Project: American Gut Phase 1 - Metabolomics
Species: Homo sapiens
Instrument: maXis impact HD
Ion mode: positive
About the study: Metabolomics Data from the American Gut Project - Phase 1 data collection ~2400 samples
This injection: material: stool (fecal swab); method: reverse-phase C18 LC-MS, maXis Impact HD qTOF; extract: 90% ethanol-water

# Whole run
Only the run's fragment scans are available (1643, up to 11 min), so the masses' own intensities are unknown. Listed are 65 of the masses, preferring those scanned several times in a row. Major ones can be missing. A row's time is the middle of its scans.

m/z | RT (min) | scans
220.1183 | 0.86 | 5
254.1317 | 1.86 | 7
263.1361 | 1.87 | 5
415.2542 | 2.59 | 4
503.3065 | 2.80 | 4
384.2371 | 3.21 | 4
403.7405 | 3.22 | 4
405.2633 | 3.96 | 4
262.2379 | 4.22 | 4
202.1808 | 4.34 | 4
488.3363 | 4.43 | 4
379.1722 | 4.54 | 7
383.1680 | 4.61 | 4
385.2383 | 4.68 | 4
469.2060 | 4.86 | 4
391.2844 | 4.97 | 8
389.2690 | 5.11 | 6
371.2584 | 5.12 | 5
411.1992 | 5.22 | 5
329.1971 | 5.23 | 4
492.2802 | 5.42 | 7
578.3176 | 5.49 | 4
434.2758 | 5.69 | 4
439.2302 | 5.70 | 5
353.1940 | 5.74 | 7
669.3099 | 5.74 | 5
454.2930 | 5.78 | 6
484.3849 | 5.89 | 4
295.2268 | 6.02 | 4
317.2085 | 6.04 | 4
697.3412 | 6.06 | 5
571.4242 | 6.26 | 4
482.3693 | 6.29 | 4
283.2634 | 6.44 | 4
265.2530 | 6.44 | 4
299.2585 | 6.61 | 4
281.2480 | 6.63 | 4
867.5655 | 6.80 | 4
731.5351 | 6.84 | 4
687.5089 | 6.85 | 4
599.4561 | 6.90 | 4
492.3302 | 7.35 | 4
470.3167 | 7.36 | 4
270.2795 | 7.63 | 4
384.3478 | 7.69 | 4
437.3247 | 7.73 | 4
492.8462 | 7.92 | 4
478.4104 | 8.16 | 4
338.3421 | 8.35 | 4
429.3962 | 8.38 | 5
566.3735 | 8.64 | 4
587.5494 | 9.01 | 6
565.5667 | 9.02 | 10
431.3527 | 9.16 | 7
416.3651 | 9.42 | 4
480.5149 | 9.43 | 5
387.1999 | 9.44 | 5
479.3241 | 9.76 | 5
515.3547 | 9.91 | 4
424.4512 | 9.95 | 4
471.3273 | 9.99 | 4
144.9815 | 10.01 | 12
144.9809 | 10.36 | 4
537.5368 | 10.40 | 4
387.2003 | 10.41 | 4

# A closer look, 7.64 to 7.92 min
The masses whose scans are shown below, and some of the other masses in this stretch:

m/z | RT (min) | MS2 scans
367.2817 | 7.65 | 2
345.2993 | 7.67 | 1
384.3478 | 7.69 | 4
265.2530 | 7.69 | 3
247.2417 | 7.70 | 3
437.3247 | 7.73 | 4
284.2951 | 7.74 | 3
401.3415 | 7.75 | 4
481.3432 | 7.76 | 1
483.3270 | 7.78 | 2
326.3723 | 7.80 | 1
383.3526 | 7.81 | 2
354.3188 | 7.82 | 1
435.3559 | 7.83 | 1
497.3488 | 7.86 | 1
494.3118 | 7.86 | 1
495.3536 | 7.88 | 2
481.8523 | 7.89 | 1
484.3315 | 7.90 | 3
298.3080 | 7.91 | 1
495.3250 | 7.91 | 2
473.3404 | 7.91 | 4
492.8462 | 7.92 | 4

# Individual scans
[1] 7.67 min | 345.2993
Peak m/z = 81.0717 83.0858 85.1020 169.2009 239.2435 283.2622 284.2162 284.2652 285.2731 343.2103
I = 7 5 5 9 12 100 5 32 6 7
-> [M+H]+ of C20H40O4; a weak lead is 2-(2-hydroxyethoxy)ethyl hexadecanoate, CCCCCCCCCCCCCCCC(=O)OCCOCCO or something close to it. This scan alone may not settle the call.
Assigned peaks: 83.0858: C6H11+ | 85.1020: C6H13+ | 283.2622: C18H35O2+ (loss of C2H6O2)

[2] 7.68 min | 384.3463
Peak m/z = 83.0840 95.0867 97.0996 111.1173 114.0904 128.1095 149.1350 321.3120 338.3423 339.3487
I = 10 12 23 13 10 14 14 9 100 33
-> Ion formula C23H46NO3+; adduct and structure open.

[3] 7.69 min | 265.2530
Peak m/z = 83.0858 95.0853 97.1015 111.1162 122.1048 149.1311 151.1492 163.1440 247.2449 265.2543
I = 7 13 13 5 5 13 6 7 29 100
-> Ion formula C18H33O+; adduct and structure open. This scan alone may not settle the call.

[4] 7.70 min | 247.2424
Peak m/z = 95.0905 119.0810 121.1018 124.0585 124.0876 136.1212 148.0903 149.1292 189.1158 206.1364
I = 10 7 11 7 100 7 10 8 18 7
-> Tentative composition C18H31+. This scan alone may not settle the call. Some main peaks are unassigned, so the spectrum may be mixed.

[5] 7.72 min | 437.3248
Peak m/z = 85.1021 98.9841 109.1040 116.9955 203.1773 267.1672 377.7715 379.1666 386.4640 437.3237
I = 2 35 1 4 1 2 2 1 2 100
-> Tentative composition C24H46NaO5+. Another ion of the same compound would help confirm this.
Assigned peaks: 85.1021: C6H13+ | 437.3237: precursor

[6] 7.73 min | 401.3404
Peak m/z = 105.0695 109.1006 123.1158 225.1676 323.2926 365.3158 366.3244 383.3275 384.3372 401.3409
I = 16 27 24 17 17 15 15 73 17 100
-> Tentative composition C27H45O2+.

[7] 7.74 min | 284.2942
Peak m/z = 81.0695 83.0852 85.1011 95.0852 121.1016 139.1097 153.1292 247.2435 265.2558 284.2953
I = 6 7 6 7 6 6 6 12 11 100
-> Tentative composition C18H38NO+.

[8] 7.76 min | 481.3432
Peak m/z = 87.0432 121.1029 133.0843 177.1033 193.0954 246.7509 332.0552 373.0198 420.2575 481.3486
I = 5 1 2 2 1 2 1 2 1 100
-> Fragments with one fitting formula: 87.0432 C4H7O2+. No formula scored well. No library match.

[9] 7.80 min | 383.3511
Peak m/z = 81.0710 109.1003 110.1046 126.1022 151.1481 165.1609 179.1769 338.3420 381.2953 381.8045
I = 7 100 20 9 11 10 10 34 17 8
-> Ion formula C24H47O3+; adduct and structure open. This scan alone may not settle the call.
Assigned peaks: 109.1003: C8H13+ | 151.1481: C11H19+

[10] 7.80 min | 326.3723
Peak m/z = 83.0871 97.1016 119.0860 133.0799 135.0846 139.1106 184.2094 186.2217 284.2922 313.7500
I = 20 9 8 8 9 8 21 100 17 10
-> Fragments with one fitting formula: 119.0860 C9H11+, 97.1016 C7H13+. No formula scored well. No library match.

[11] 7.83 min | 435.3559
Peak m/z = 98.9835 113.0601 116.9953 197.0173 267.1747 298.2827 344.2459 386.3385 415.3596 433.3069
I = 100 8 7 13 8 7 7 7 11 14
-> [M+Na]+ of C24H48N2O3; a weak lead is 2-amino-6-(octadecanoylamino)hexanoic acid, CCCCCCCCCCCCCCCCCC(=O)NCCCCC(N)C(=O)O or something close to it. This scan alone may not settle the call.
Assigned peaks: 113.0601: C6H9O2+

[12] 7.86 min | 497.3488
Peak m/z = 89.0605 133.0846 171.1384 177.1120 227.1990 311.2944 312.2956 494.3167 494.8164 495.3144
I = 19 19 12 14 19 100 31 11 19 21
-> Fragments with one fitting formula: 171.1384 C10H19O2+, 89.0605 C4H9O2+. No formula scored well. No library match.

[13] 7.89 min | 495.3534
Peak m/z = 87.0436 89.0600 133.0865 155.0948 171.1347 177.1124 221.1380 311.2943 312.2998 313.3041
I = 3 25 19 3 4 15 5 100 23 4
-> Tentative composition C24H52N2O6P+. This scan alone may not settle the call.
Assigned peaks: 311.2943: C20H39O2+

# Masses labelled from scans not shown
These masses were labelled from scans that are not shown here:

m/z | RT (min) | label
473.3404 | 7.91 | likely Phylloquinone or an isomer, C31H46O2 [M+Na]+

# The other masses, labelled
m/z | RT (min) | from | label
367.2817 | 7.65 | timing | probably [M+Na]+ of the molecule that gives 345.2993 (tentatively 2-(2-hydroxyethoxy)ethyl hexadecanoate or an isomer), usually a lab contaminant
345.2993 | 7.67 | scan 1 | tentatively 2-(2-hydroxyethoxy)ethyl hexadecanoate or an isomer, C20H40O4 [M+H]+, usually a lab contaminant
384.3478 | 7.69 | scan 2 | probably C23H46NO3+
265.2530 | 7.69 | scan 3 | probably C18H33O+
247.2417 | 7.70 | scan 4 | tentatively C18H31+ (the spectrum may be mixed)
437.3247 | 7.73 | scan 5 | tentatively C24H46NaO5+
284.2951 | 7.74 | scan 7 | tentatively C18H38NO+
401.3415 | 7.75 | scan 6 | tentatively C27H45O2+
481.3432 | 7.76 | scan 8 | unlabelled
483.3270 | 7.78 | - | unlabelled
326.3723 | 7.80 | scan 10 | unlabelled
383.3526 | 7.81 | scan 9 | probably C24H47O3+
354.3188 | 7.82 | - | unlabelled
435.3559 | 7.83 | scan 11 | tentatively 2-amino-6-(octadecanoylamino)hexanoic acid or an isomer, C24H48N2O3 [M+Na]+
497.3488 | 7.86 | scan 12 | unlabelled
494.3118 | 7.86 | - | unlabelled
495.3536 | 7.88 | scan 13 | tentatively C24H52N2O6P+
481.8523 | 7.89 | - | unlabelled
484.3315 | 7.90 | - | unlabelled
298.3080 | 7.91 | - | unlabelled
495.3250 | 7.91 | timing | probably [M+2Na-H]+ of the molecule that gives 473.3404 (likely Phylloquinone or an isomer)
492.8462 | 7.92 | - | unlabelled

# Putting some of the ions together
- At 7.67 min, 2 masses probably come from one molecule, tentatively 2-(2-hydroxyethoxy)ethyl hexadecanoate or an isomer (C20H40O4), usually a lab contaminant: 345.2993 [M+H]+ and 367.2817 [M+Na]+.
- At 7.91 min, 2 masses probably come from one molecule, likely Phylloquinone or an isomer (C31H46O2): 473.3404 [M+Na]+ and 495.3250 [M+2Na-H]+.